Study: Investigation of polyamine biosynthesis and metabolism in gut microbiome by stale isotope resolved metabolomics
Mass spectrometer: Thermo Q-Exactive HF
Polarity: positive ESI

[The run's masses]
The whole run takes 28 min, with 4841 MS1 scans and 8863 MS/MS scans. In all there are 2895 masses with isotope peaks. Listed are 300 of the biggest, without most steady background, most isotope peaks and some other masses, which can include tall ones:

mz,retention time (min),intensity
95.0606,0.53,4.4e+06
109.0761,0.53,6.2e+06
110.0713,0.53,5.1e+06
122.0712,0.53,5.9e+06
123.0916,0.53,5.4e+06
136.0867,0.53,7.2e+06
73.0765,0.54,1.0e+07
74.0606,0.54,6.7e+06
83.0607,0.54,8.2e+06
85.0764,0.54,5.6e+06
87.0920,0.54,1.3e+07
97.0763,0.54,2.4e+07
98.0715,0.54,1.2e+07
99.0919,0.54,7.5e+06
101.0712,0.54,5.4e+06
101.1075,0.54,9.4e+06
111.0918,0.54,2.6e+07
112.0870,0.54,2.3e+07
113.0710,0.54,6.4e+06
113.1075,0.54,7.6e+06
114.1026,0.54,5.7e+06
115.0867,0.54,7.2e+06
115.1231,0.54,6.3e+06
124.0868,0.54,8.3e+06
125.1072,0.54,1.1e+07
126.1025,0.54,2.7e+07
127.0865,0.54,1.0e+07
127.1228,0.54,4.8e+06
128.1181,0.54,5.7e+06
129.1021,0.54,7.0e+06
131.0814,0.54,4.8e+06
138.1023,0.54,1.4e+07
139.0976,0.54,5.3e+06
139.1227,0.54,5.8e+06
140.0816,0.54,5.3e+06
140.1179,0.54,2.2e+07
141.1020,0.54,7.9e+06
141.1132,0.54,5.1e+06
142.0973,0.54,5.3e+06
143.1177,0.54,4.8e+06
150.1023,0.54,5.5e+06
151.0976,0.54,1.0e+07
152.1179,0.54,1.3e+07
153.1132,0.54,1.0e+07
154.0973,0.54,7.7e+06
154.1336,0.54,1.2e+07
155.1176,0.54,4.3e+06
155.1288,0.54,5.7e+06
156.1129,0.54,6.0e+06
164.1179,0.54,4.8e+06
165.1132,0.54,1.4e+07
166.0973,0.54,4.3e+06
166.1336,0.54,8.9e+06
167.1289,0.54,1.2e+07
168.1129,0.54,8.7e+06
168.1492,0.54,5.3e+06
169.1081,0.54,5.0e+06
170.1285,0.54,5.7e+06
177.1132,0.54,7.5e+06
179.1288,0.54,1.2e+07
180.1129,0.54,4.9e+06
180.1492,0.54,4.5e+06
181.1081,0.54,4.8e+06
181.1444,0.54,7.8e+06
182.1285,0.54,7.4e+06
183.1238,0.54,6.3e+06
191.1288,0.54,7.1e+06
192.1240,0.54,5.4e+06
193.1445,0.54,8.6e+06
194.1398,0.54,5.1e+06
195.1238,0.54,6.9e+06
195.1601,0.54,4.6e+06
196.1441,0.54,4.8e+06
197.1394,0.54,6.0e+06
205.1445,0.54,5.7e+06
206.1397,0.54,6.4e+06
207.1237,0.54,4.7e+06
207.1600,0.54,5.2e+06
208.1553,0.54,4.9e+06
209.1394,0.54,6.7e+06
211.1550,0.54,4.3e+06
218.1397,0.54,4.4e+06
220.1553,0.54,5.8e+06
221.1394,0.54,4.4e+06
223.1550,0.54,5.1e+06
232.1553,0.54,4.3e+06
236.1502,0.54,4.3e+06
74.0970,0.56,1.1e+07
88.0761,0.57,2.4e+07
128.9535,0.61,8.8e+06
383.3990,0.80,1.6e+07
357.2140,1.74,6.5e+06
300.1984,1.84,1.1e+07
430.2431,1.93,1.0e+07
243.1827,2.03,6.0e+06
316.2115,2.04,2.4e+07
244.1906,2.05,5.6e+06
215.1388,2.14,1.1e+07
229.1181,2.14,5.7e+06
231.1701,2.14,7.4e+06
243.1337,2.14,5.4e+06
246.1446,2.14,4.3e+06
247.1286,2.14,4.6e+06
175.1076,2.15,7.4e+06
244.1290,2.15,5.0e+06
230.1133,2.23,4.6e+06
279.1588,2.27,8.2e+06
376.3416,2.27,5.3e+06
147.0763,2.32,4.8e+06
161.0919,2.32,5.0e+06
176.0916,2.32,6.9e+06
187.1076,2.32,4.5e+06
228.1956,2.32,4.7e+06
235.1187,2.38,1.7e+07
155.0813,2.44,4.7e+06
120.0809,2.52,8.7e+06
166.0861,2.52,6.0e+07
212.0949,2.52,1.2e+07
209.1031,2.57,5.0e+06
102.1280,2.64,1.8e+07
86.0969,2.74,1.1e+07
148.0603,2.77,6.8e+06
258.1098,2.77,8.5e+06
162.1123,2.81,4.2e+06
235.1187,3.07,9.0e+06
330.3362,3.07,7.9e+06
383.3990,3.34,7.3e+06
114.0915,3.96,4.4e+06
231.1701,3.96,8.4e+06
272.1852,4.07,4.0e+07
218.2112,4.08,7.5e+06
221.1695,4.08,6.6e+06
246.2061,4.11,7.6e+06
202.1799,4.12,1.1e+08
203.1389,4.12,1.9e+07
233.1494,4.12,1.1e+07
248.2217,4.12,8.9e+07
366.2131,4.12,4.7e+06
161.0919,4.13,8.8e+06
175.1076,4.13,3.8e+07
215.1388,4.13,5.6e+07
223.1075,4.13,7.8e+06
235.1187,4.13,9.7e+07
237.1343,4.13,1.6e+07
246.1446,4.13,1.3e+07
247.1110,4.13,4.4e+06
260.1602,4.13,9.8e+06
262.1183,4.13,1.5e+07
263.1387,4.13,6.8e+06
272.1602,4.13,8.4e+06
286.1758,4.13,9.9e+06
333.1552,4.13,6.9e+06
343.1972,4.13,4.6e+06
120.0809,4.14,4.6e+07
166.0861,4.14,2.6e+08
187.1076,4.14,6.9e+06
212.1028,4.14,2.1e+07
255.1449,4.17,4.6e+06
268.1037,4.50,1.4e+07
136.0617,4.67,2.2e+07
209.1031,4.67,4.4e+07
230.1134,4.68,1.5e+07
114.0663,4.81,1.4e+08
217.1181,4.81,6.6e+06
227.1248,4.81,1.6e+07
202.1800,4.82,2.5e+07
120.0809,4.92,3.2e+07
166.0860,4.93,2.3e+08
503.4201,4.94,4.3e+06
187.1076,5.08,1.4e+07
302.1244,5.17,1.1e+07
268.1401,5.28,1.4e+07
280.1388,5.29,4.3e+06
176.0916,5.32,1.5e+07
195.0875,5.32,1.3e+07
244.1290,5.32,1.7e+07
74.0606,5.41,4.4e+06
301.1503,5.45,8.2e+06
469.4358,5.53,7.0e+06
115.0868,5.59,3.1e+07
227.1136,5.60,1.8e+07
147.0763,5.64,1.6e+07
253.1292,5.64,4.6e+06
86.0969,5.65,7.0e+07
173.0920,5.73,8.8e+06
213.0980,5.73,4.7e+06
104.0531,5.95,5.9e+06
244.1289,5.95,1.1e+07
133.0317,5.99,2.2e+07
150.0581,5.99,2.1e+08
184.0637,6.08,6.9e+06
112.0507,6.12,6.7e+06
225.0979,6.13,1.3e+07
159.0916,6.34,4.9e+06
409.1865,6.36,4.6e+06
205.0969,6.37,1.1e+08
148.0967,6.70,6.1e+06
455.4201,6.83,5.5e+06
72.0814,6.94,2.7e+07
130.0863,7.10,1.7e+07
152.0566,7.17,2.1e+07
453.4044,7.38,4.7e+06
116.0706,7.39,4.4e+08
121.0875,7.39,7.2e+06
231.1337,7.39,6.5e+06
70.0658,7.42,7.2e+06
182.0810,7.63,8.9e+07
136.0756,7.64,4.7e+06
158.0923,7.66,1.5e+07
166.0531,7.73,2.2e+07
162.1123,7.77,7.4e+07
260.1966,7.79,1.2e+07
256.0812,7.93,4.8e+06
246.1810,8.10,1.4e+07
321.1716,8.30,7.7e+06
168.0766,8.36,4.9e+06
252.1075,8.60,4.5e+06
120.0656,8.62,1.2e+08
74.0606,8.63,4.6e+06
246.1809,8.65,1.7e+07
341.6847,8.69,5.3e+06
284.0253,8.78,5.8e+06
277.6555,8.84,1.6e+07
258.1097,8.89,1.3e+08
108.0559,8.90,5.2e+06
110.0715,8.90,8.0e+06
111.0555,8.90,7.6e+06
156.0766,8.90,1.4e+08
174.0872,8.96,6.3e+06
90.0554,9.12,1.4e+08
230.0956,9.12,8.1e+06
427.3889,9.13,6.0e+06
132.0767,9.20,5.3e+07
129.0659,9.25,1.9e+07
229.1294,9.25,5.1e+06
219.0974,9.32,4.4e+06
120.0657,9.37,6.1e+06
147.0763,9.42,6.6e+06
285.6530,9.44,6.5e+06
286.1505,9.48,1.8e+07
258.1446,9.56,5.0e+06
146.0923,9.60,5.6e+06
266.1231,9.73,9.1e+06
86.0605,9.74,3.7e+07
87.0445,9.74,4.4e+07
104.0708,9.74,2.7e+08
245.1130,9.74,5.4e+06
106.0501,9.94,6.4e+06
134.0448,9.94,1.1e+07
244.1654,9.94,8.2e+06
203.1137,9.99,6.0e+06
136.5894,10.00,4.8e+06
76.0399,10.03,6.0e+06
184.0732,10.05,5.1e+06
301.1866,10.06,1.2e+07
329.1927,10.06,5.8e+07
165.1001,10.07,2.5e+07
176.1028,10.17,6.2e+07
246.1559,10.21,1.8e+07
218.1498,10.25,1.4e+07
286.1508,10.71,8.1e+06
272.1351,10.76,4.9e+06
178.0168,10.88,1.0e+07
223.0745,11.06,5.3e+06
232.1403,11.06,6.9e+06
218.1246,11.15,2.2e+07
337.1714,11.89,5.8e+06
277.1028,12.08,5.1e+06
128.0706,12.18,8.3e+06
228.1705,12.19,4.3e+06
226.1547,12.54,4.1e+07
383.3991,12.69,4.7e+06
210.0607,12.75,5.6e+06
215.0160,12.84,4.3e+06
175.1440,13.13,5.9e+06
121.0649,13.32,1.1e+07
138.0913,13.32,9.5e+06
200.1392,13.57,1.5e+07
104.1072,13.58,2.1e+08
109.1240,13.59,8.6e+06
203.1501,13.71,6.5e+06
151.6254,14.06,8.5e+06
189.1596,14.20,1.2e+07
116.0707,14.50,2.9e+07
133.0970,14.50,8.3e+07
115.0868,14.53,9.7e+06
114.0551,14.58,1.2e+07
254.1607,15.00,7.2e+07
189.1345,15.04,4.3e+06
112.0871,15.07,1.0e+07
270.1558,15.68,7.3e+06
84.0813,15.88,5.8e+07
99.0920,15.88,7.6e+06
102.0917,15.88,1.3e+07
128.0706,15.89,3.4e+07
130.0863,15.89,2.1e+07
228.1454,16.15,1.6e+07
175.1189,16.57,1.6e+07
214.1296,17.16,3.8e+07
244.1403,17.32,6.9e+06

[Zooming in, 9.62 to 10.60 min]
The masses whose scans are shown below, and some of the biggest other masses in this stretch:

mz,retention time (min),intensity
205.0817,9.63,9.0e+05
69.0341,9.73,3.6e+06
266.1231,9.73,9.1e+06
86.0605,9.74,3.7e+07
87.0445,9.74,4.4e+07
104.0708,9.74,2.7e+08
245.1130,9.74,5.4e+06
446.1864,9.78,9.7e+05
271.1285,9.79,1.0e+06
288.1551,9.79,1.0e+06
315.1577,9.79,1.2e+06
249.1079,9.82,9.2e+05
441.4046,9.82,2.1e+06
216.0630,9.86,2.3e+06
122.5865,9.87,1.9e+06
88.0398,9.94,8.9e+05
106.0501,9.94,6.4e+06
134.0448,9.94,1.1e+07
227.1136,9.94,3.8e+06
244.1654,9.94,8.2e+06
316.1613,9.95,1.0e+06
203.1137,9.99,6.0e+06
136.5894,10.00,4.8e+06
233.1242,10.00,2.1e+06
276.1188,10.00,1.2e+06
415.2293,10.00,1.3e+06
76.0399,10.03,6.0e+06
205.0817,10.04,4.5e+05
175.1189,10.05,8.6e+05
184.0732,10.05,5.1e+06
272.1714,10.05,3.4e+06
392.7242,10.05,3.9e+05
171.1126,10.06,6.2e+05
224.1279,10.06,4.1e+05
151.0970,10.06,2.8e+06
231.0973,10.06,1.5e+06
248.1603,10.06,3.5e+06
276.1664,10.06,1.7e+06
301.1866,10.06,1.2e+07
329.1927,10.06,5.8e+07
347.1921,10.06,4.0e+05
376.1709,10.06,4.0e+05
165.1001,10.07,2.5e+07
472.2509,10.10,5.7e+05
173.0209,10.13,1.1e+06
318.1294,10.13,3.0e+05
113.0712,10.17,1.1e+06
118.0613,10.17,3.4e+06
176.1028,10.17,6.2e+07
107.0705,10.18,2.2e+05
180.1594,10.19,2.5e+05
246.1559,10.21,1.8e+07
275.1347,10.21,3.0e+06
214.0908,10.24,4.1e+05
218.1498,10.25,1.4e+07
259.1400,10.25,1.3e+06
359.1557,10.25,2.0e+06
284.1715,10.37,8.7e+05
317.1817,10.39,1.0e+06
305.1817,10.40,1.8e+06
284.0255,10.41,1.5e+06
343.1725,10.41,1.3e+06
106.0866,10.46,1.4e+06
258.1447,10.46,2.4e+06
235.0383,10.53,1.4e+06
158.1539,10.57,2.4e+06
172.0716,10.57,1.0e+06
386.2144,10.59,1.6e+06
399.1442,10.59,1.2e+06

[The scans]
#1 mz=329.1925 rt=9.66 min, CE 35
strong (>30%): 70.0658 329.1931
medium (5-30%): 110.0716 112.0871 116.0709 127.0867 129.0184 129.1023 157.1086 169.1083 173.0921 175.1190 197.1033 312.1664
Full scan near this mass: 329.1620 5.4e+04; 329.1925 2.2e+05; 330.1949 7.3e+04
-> [M+H]+ of C13H24N6O4; a weak lead is Arg-Gly-Pro, NC(N)=NCCCC(N)C(=O)NCC(=O)N1CCCC1C(=O)O or something close to it. Likely class: Polypeptides.
Peaks: 329.1931: C13H25N6O4+ precursor | 312.1664: C13H22N5O4+ | 197.1033: C8H13N4O2+ | 175.1190: C6H15N4O2+ | 173.0921: C7H13N2O3+ | 169.1083: C7H13N4O+ | 157.1086: C6H13N4O+ | 129.1023: C6H13N2O+ | 129.0184: C5H5O4+ | 127.0867: C6H11N2O+ | 116.0709: C5H10NO2+ | 112.0871: C5H10N3+ | 110.0716: C5H8N3+ | 70.0658: C4H8N+

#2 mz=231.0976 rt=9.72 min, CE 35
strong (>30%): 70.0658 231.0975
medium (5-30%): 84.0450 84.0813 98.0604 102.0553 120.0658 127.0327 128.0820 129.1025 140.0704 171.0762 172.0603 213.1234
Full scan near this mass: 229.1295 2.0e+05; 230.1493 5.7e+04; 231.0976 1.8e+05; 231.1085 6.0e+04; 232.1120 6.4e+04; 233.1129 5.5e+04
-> Composition C9H15N2O5+; not identified further.
Peaks: 231.0975: C9H15N2O5+ precursor | 172.0603: C7H10NO4+ | 171.0762: C7H11N2O3+ | 140.0704: C7H10NO2+ | 129.1025: C6H13N2O+ | 120.0658: C4H10NO3+ | 102.0553: C4H8NO2+ | 98.0604: C5H8NO+ | 84.0813: C5H10N+ | 84.0450: C4H6NO+ | 70.0658: C4H8N+

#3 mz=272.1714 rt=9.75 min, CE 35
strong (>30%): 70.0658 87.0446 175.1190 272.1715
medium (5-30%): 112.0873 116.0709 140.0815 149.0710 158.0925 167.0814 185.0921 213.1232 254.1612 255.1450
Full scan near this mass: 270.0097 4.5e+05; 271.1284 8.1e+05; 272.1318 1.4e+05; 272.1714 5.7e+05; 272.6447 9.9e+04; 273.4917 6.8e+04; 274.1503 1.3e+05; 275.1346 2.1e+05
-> Likely formula C11H21N5O3 ([M+H]+, ion C11H22N5O3+).
Peaks: 272.1715: C11H22N5O3+ precursor | 255.1450: C11H19N4O3+ | 254.1612: C11H20N5O2+ | 213.1232: C10H17N2O3+ | 185.0921: C8H13N2O3+ | 175.1190: C6H15N4O2+ | 167.0814: C8H11N2O2+ | 158.0925: C6H12N3O2+ | 149.0710: C8H9N2O+ | 140.0815: C6H10N3O+ | 116.0709: C5H10NO2+ | 112.0873: C5H10N3+ | 87.0446: C4H7O2+ | 70.0658: C4H8N+

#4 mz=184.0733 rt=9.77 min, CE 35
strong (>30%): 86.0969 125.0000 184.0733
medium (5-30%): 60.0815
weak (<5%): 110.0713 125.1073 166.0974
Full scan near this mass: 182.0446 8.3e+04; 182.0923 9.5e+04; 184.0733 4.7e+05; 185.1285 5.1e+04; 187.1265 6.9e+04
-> Best structure, with high confidence: Phosphocholine, C[N+](C)(C)CCOP(=O)([O-])O (C5H15NO4P, [M]+).
Peaks: 184.0733: C5H15NO4P+ precursor | 125.0000: C2H6O4P+ | 86.0969: C5H12N+ | 60.0815: C3H10N+ protonated trimethylamine
Chance of each structure for C5H14NO4P [M]+: Phosphocholine, C[N+](C)(C)CCOP(=O)([O-])O (0.95) | other (0.05)

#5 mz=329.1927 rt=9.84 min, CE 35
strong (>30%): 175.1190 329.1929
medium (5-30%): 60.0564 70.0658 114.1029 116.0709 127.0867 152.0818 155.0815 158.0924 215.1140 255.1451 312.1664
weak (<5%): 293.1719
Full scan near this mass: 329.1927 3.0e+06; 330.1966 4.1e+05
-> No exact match. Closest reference: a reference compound, CCC(C)C(N)C(=O)N1CCCC1C(=O)NC(CCCN=C(N)N)C(=O)O ([M+H]+ 385.2558), shifted by -56.0626 (-C4H8). Ion C13H25N6O4+, neutral C13H24N6O4. Treat the relationship as a lead only.
Peaks: 329.1929: C13H25N6O4+ precursor | 312.1664: C13H22N5O4+ | 293.1719: C13H21N6O2+ | 255.1451: C11H19N4O3+ | 175.1190: C6H15N4O2+ | 158.0924: C6H12N3O2+ | 155.0815: C7H11N2O2+ | 127.0867: C6H11N2O+ | 116.0709: C5H10NO2+ | 114.1029: C5H12N3+ | 70.0658: C4H8N+

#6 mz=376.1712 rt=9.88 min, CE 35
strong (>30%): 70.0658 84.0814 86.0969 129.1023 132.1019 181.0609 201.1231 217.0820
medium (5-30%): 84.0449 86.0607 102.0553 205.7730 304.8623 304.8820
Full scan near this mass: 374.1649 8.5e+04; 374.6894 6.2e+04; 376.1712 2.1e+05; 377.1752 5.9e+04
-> Likely formula C15H25N3O8 ([M+H]+, ion C15H26N3O8+). A better scan would help confirm this.
Peaks: 217.0820: C8H13N2O5+ | 201.1231: C9H17N2O3+ | 181.0609: C8H9N2O3+ | 132.1019: C6H14NO2+ | 129.1023: C6H13N2O+ | 102.0553: C4H8NO2+ | 86.0969: C5H12N+ | 86.0607: C4H8NO+ | 84.0814: C5H10N+ | 84.0449: C4H6NO+ | 70.0658: C4H8N+

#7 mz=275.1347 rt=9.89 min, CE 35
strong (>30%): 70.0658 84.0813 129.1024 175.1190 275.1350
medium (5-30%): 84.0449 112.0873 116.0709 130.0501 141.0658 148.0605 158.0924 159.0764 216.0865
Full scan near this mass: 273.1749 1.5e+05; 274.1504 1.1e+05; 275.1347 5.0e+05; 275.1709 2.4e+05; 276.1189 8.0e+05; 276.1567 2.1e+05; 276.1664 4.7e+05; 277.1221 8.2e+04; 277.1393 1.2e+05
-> [M+H]+ of C10H18N4O5; probably 5-carbamimidamido-2-(3-carboxypropanoylamino)pentanoic acid, NC(N)=NCCCC(NC(=O)CCC(=O)O)C(=O)O or a near isomer.
Peaks: 275.1350: C10H19N4O5+ precursor | 216.0865: C9H14NO5+ | 175.1190: C6H15N4O2+ | 159.0764: C6H11N2O3+ | 158.0924: C6H12N3O2+ | 148.0605: C5H10NO4+ | 141.0658: C6H9N2O2+ | 130.0501: C5H8NO3+ | 129.1024: C6H13N2O+ | 116.0709: C5H10NO2+ | 112.0873: C5H10N3+ | 84.0813: C5H10N+ | 84.0449: C4H6NO+ | 70.0658: C4H8N+
Chance of each structure for C10H18N4O5 [M+H]+: 5-carbamimidamido-2-(3-carboxypropanoylamino)pentanoic acid, NC(N)=NCCCC(NC(=O)CCC(=O)O)C(=O)O (0.10) | other (0.90)

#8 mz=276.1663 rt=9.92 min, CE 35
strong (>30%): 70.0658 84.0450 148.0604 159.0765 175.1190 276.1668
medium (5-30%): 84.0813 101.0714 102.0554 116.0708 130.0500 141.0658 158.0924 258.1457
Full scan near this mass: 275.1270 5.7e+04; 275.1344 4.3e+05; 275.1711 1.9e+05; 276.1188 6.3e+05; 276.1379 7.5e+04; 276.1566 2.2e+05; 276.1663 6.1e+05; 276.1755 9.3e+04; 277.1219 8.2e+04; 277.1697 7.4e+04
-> Likely formula C10H21N5O4 ([M+H]+, ion C10H22N5O4+).
Peaks: 276.1668: C10H22N5O4+ precursor | 175.1190: C6H15N4O2+ | 159.0765: C6H11N2O3+ | 158.0924: C6H12N3O2+ | 148.0604: C5H10NO4+ | 141.0658: C6H9N2O2+ | 130.0500: C5H8NO3+ | 116.0708: C5H10NO2+ | 102.0554: C4H8NO2+ | 101.0714: C4H9N2O+ | 84.0813: C5H10N+ | 84.0450: C4H6NO+ | 70.0658: C4H8N+
Chance of each structure for C10H21N5O4 [M+H]+: Arginylthreonine, CC(O)C(NC(=O)C(N)CCCNC(=N)N)C(=O)O (0.23) | CC(O)C(N)C(=O)NC(CCCN=C(N)N)C(=O)O (0.18) | other (0.59)

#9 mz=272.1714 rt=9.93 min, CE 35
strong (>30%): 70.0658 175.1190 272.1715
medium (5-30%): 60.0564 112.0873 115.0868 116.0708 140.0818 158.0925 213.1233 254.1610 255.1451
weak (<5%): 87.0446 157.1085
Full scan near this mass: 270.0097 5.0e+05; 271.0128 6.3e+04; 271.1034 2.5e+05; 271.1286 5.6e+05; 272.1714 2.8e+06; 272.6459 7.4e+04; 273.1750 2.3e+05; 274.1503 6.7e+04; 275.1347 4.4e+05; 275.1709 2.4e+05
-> Formula C11H21N5O3, ion [M+H]+. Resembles Prolylarginine (C(CCCNC(=N)N)(NC(=O)C1CCCN1)C(=O)O) but not peak for peak; possibly an isomer.
Peaks: 272.1715: C11H22N5O3+ precursor | 255.1451: C11H19N4O3+ | 254.1610: C11H20N5O2+ | 213.1233: C10H17N2O3+ | 175.1190: C6H15N4O2+ | 158.0925: C6H12N3O2+ | 157.1085: C6H13N4O+ | 140.0818: C6H10N3O+ | 116.0708: C5H10NO2+ | 115.0868: C5H11N2O+ | 112.0873: C5H10N3+ | 70.0658: C4H8N+

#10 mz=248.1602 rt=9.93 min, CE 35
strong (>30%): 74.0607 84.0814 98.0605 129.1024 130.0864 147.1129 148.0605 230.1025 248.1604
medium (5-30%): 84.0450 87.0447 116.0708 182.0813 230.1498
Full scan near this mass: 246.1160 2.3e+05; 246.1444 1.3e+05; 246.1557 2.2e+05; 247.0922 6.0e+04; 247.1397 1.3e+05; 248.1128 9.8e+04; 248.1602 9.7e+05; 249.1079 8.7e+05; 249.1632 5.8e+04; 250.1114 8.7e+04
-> Likely formula C10H21N3O4 ([M+H]+, ion C10H22N3O4+). Likely class: Carboxylic acids and derivatives.
Peaks: 248.1604: C10H22N3O4+ precursor | 230.1498: C10H20N3O3+ | 148.0605: C5H10NO4+ | 147.1129: C6H15N2O2+ | 130.0864: C6H12NO2+ | 129.1024: C6H13N2O+ | 116.0708: C5H10NO2+ | 98.0605: C5H8NO+ | 87.0447: C4H7O2+ | 84.0814: C5H10N+ | 84.0450: C4H6NO+ | 74.0607: C3H8NO+
Chance of each structure for C10H21N3O4 [M+H]+: Thr-Lys, CC(O)C(N)C(=O)NC(CCCCN)C(=O)O (0.11) | Lysyl threonine, CC(O)C(NC(=O)C(N)CCCCN)C(=O)O (0.04) | other (0.85)

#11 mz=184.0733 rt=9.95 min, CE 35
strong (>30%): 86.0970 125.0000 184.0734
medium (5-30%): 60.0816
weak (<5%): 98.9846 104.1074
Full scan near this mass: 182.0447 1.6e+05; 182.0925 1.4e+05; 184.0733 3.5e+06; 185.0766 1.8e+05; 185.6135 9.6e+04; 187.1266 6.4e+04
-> Composition C5H15NO4P+; not identified further.
Peaks: 184.0734: C5H15NO4P+ precursor | 125.0000: C2H6O4P+ | 104.1074: C5H14NO+ | 98.9846: H4O4P+ | 86.0970: C5H12N+ | 60.0816: C3H10N+

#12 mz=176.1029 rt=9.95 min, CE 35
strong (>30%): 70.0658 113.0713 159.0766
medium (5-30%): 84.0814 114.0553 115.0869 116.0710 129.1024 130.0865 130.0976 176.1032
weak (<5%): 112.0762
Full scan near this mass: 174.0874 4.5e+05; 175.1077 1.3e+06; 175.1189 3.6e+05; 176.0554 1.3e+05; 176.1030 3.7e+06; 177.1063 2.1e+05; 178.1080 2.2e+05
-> [M+H]+, C6H13N3O3, NC(=O)NCCCC(N)C(=O)O, Citrulline [level 2].
Peaks: 176.1032: C6H14N3O3+ precursor | 159.0766: C6H11N2O3+ | 116.0710: C5H10NO2+ (*CCCC(N)C(=O)O) | 115.0869: C5H11N2O+ | 114.0553: C5H8NO2+ | 113.0713: C5H9N2O+ | 70.0658: C4H8N+

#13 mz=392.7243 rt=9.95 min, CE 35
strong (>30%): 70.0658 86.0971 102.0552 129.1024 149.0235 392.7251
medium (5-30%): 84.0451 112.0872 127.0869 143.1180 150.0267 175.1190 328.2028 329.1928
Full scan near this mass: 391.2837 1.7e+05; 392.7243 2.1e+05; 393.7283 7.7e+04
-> Fragments with one fitting formula: 143.1180 C7H15N2O+, 129.1024 C6H13N2O+, 127.0869 C6H11N2O+, 112.0872 C5H10N3+, 102.0552 C4H8NO2+, 86.0971 C5H12N+, 84.0451 C4H6NO+, 70.0658 C4H8N+. No confident formula. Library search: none.

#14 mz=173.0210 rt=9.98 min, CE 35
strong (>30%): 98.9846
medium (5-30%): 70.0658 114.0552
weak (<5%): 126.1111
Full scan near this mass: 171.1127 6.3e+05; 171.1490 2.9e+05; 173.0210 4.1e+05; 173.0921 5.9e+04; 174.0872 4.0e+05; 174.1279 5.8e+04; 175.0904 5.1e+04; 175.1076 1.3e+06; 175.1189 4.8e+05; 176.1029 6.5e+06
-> Composition C3H10O6P+; not identified further. Possibly formed in the source.
Peaks: 98.9846: H4O4P+

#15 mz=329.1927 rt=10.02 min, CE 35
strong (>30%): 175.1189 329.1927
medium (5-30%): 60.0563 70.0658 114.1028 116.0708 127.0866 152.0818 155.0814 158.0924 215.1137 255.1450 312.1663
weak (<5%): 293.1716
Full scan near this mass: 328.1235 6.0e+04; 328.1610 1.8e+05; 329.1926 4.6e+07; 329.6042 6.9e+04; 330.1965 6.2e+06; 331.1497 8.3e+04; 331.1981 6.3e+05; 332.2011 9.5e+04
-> Composition C13H25N6O4+; not identified further.
Peaks: 329.1927: C13H25N6O4+ precursor | 312.1663: C13H22N5O4+ | 255.1450: C11H19N4O3+ | 215.1137: C8H15N4O3+ | 175.1189: C6H15N4O2+ | 158.0924: C6H12N3O2+ | 155.0814: C7H11N2O2+ | 152.0818: C7H10N3O+ | 127.0866: C6H11N2O+ | 116.0708: C5H10NO2+ | 114.1028: C5H12N3+ | 70.0658: C4H8N+

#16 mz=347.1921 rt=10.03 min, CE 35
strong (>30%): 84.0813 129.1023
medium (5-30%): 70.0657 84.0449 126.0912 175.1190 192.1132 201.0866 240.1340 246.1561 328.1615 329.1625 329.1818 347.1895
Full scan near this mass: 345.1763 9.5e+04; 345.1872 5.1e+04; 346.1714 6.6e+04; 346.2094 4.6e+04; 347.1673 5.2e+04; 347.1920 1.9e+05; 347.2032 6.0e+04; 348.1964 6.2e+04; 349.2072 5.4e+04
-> Likely formula C14H26N4O6 ([M+H]+, ion C14H27N4O6+).
Peaks: 347.1895: C14H27N4O6+ precursor | 329.1818: C14H25N4O5+ | 240.1340: C11H18N3O3+ | 201.0866: C8H13N2O4+ | 175.1190: C6H15N4O2+ | 129.1023: C6H13N2O+ | 126.0912: C7H12NO+ | 84.0813: C5H10N+ | 84.0449: C4H6NO+ | 70.0657: C4H8N+

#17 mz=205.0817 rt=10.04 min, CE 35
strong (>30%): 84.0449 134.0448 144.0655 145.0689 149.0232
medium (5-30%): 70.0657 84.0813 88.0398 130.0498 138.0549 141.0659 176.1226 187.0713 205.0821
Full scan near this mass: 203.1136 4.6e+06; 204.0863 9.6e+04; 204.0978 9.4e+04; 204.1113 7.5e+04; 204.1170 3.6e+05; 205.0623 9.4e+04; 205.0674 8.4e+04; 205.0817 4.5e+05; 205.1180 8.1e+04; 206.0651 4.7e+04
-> Likely formula C7H12N2O5 ([M+H]+, ion C7H13N2O5+).
Peaks: 205.0821: C7H13N2O5+ precursor | 187.0713: C7H11N2O4+ | 144.0655: C6H10NO3+ | 141.0659: C6H9N2O2+ | 134.0448: C4H8NO4+ | 130.0498: C5H8NO3+ | 88.0398: C3H6NO2+ | 84.0813: C5H10N+ | 84.0449: C4H6NO+ | 70.0657: C4H8N+

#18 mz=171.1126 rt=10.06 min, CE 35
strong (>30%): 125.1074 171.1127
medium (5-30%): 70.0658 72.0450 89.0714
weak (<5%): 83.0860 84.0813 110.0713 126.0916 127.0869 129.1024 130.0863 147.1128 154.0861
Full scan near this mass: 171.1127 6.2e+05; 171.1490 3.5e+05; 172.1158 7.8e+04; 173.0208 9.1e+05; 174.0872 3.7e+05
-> Composition C8H15N2O2+; not identified further.
Peaks: 171.1127: C8H15N2O2+ precursor | 130.0863: C6H12NO2+ | 129.1024: C6H13N2O+ | 127.0869: C6H11N2O+ | 125.1074: C7H13N2+ | 89.0714: C3H9N2O+ | 84.0813: C5H10N+ | 83.0860: C6H11+ | 72.0450: C3H6NO+ | 70.0658: C4H8N+

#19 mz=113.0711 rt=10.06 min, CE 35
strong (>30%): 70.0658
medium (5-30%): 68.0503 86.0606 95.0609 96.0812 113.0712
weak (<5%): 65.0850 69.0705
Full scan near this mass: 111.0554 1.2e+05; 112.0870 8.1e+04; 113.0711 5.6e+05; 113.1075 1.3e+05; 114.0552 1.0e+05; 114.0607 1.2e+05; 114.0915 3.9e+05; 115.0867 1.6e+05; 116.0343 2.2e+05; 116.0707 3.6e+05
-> Elutes with scan 12, which has this ion among its fragments, so it may be a piece formed before the scan. From this scan alone: Composition C5H9N2O+; not identified further. Possibly formed in the source.
Peaks: 113.0712: C5H9N2O+ precursor | 95.0609: C5H7N2+ | 86.0606: C4H8NO+ | 70.0658: C4H8N+ | 68.0503: C4H6N+

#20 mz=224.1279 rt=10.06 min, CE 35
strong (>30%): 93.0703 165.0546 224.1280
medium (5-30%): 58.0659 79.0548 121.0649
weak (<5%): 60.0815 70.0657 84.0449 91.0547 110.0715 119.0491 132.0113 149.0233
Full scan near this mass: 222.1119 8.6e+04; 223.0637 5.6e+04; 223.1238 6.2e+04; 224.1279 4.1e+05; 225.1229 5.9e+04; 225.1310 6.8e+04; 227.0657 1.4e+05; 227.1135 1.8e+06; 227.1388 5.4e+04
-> Composition C12H18NO3+; not identified further.
Peaks: 224.1280: C12H18NO3+ precursor | 165.0546: C9H9O3+ | 121.0649: C8H9O+ | 119.0491: C8H7O+ | 93.0703: C7H9+ | 91.0547: C7H7+ | 84.0449: C4H6NO+ | 79.0548: C6H7+ | 70.0657: C4H8N+ | 60.0815: C3H10N+ | 58.0659: C3H8N+
Chance of each structure for C12H18NO3 [M]+: tyrosine betaine, C[N+](C)(C)C(Cc1ccc(O)cc1)C(=O)O (0.10) | C[N+](C)(C)CC(OC(=O)O)c1ccccc1 (in silico) (0.05) | other (0.85)

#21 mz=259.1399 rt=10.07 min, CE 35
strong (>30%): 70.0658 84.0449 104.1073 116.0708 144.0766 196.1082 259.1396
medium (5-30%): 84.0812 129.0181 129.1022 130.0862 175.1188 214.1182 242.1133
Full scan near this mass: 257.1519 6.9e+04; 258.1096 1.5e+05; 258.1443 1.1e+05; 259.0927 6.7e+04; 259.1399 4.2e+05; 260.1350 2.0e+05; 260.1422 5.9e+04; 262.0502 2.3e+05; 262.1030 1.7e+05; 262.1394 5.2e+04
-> Composition C10H19N4O4+; not identified further. Likely class: Carboxylic acids and derivatives.
Peaks: 259.1396: C10H19N4O4+ precursor | 242.1133: C10H16N3O4+ | 214.1182: C9H16N3O3+ | 196.1082: C9H14N3O2+ | 175.1188: C6H15N4O2+ | 144.0766: C5H10N3O2+ | 130.0862: C6H12NO2+ | 129.1022: C6H13N2O+ | 129.0181: C5H5O4+ | 116.0708: C5H10NO2+ | 104.1073: C5H14NO+ | 84.0812: C5H10N+ | 84.0449: C4H6NO+ | 70.0658: C4H8N+

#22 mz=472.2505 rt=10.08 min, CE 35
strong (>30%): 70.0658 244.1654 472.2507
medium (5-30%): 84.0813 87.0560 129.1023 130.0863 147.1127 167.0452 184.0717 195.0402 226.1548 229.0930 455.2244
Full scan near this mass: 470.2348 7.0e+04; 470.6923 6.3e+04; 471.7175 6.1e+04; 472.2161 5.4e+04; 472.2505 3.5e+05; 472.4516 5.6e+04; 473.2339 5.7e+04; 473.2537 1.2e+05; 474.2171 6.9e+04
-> Likely formula C19H33N7O7 ([M+H]+, ion C19H34N7O7+).
Peaks: 472.2507: C19H34N7O7+ precursor | 455.2244: C19H31N6O7+ | 244.1654: C11H22N3O3+ | 229.0930: C8H13N4O4+ | 226.1548: C11H20N3O2+ | 195.0402: C8H7N2O4+ | 184.0717: C7H10N3O3+ | 167.0452: C7H7N2O3+ | 147.1127: C6H15N2O2+ | 130.0863: C6H12NO2+ | 129.1023: C6H13N2O+ | 87.0560: C3H7N2O+ | 84.0813: C5H10N+ | 70.0658: C4H8N+
Chance of each structure for C19H33N7O7 [M+H]+: NCCCCC(NC(=O)C1CCCN1C(=O)C(CC(N)=O)NC(=O)C(N)CC(N)=O)C(=O)O (in silico) (0.19) | other (0.81)

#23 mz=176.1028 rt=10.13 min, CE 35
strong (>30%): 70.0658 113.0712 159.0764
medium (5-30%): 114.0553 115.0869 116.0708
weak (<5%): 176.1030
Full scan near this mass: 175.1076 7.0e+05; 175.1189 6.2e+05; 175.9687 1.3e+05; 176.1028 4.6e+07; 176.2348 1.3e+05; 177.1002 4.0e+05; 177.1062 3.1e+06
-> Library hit: Citrulline; C6H13N3O3; [M+H]+; NC(=O)NCCCC(N)C(=O)O.
Peaks: 176.1030: C6H14N3O3+ precursor | 159.0764: C6H11N2O3+ | 116.0708: C5H10NO2+ (*CCCC(N)C(=O)O) | 115.0869: C5H11N2O+ | 114.0553: C5H8NO2+ | 113.0712: C5H9N2O+ | 70.0658: C4H8N+

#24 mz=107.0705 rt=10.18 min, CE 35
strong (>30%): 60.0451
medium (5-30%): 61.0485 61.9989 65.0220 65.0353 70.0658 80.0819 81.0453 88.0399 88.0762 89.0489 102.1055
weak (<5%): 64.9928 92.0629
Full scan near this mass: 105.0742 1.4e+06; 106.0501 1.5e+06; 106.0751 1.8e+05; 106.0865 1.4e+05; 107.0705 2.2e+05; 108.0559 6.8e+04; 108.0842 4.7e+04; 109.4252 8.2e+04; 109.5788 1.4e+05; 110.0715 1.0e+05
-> Tentative composition C4H11O3+. Possibly formed in the source. Some main peaks are unassigned, so the spectrum may be mixed.

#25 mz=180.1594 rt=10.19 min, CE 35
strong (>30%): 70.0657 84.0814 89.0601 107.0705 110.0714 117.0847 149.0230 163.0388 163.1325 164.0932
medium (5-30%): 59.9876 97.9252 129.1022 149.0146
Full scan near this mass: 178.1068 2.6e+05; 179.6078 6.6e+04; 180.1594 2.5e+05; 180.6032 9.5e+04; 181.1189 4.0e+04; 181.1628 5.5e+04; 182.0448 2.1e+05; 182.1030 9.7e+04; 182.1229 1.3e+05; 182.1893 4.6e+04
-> Tentative composition C8H22NO3+.
Peaks: 163.1325: C8H19O3+ | 107.0705: C4H11O3+ | 89.0601: C4H9O2+ | 84.0814: C5H10N+ | 70.0657: C4H8N+

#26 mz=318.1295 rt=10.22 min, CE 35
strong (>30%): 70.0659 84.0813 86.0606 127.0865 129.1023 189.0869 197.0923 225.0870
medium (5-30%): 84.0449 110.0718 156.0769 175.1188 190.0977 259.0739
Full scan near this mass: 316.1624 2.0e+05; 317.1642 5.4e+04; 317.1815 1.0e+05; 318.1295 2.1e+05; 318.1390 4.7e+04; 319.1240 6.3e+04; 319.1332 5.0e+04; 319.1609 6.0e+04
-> Tentative composition C12H20N3O7+. The call may need more than this one scan.
Peaks: 225.0870: C10H13N2O4+ | 197.0923: C9H13N2O3+ | 190.0977: C10H12N3O+ | 189.0869: C7H13N2O4+ | 156.0769: C6H10N3O2+ | 129.1023: C6H13N2O+ | 127.0865: C6H11N2O+ | 110.0718: C5H8N3+ | 86.0606: C4H8NO+ | 84.0813: C5H10N+ | 84.0449: C4H6NO+ | 70.0659: C4H8N+
Chance of each structure for C12H19N3O7 [M+H]+: O=C(O)CCC(NC(=O)CNC(=O)C1CC(O)CN1)C(=O)O (in silico) (0.12) | other (0.88)

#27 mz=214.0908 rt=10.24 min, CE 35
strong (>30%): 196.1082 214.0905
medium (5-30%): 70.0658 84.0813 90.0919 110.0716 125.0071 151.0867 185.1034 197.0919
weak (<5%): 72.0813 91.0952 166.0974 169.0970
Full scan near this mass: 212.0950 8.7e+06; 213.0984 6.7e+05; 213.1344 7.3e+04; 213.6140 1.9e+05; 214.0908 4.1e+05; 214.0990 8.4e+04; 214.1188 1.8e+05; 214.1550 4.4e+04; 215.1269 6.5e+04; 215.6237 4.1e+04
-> Fragments with one fitting formula: 90.0919 C4H12NO+, 84.0813 C5H10N+, 72.0813 C4H10N+, 70.0658 C4H8N+. No confident formula. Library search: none. The spectrum may be mixed.

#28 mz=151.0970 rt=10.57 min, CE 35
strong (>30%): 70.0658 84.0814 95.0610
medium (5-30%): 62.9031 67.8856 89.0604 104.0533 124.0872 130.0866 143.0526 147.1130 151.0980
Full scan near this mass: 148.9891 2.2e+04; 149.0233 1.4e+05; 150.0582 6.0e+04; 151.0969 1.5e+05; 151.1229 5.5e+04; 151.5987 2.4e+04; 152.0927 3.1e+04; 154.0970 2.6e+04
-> Tentative composition C7H11N4+.
Peaks: 151.0980: C7H11N4+ precursor | 124.0872: C6H10N3+ | 95.0610: C5H7N2+ | 84.0814: C5H10N+ | 70.0658: C4H8N+

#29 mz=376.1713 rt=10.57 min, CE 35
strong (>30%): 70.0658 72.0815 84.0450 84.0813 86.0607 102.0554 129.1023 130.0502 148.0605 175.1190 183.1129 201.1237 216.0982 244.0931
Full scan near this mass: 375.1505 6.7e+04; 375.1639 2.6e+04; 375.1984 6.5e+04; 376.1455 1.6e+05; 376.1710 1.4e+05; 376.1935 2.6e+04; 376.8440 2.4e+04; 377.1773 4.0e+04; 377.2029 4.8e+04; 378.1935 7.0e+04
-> [M+H]+ of C15H25N3O8; a weak lead is Glu-Val-Glu, CC(C)C(NC(=O)C(N)CCC(=O)O)C(=O)NC(CCC(=O)O)C(=O)O or something close to it. The spectrum may be mixed.
Peaks: 244.0931: C9H14N3O5+ | 216.0982: C8H14N3O4+ | 201.1237: C9H17N2O3+ | 183.1129: C9H15N2O2+ | 148.0605: C5H10NO4+ | 130.0502: C5H8NO3+ | 129.1023: C6H13N2O+ | 102.0554: C4H8NO2+ | 86.0607: C4H8NO+ | 84.0813: C5H10N+ | 84.0450: C4H6NO+ | 72.0815: C4H10N+ | 70.0658: C4H8N+

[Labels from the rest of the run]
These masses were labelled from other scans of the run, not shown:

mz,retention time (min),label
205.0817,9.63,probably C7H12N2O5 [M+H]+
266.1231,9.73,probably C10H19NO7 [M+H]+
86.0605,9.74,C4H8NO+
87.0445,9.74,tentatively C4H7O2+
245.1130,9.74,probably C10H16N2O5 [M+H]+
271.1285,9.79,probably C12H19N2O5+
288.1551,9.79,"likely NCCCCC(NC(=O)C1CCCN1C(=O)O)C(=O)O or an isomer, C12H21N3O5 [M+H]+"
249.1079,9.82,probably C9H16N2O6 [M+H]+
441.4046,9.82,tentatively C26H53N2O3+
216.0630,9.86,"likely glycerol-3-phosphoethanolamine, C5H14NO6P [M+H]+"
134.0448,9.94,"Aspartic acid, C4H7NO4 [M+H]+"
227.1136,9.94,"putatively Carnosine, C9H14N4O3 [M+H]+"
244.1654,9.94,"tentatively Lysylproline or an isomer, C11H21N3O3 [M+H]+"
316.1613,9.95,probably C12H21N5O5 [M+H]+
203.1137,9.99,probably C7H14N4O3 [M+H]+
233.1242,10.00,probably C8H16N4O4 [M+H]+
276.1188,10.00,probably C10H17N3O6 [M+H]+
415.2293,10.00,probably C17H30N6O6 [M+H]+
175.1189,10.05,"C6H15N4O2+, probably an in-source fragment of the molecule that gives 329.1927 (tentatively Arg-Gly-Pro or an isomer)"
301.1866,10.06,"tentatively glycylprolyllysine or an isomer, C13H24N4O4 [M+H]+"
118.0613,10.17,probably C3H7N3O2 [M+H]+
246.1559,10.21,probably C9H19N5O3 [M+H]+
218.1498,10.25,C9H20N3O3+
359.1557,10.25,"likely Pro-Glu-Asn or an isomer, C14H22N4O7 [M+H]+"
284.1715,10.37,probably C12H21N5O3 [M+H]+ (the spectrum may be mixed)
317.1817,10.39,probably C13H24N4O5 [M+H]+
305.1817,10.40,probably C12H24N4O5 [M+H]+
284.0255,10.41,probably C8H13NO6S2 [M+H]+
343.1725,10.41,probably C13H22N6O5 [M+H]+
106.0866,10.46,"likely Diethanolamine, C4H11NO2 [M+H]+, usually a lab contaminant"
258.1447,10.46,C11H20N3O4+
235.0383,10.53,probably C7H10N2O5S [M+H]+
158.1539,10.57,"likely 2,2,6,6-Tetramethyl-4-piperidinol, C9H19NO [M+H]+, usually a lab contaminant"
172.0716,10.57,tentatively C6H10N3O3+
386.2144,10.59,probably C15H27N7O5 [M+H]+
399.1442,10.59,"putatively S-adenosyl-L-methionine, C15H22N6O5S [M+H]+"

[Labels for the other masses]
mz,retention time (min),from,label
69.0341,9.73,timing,probably [M+H-H2O]+ of the molecule that gives 87.0445 (tentatively C4H6O2)
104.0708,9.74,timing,probably [M+NH4]+ of the molecule that gives 87.0445 (tentatively C4H6O2)
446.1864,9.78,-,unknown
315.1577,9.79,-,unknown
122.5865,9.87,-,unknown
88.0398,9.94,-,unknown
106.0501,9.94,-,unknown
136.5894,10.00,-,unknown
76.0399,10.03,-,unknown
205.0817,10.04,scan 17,probably C7H12N2O5 [M+H]+
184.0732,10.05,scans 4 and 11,"Phosphocholine, C5H15NO4P [M]+"
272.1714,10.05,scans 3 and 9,"tentatively Prolylarginine or an isomer, C11H21N5O3 [M+H]+"
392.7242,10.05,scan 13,unknown
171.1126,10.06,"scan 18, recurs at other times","C8H15N2O2+ (perhaps background, or a peak's tail)"
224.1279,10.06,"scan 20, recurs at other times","C12H18NO3+ (perhaps background, or a peak's tail)"
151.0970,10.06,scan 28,tentatively C7H11N4+
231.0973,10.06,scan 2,C9H15N2O5+
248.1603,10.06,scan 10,probably C10H21N3O4 [M+H]+
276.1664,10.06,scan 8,probably C10H21N5O4 [M+H]+
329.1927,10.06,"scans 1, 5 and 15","tentatively Arg-Gly-Pro or an isomer, C13H24N6O4 [M+H]+"
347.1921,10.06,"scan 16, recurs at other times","probably C14H26N4O6 [M+H]+ (perhaps background, or a peak's tail)"
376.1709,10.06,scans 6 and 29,"tentatively Glu-Val-Glu or an isomer, C15H25N3O8 [M+H]+ (the spectrum may be mixed)"
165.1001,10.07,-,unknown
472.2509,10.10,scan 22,probably C19H33N7O7 [M+H]+
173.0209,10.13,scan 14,probably C3H10O6P+
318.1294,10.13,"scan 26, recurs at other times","tentatively C12H20N3O7+ (perhaps background, or a peak's tail)"
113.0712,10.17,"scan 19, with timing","C5H9N2O+, probably an in-source fragment of the molecule that gives 176.1028 (putatively Citrulline)"
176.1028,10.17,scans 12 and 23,"putatively Citrulline, C6H13N3O3 [M+H]+"
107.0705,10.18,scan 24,tentatively C4H11O3+ (the spectrum may be mixed)
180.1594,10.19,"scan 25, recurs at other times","tentatively C8H22NO3+ (perhaps background, or a peak's tail)"
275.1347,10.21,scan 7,"likely 5-carbamimidamido-2-(3-carboxypropanoylamino)pentanoic acid or an isomer, C10H18N4O5 [M+H]+"
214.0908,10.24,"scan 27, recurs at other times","unknown (perhaps background, or a peak's tail)"
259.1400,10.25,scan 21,C10H19N4O4+

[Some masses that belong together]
- At 9.74 min, 3 masses probably come from one molecule, C4H6O2: 87.0445 [M+H]+, 104.0708 [M+NH4]+ and 69.0341 [M+H-H2O]+.
- At 10.06 min, 2 masses probably come from one molecule, tentatively Arg-Gly-Pro or an isomer (C13H24N6O4): 329.1927 [M+H]+ and 175.1189 fragment.
- At 10.17 min, 2 masses probably come from one molecule, putatively Citrulline (C6H13N3O3): 176.1028 [M+H]+ and 113.0712 fragment.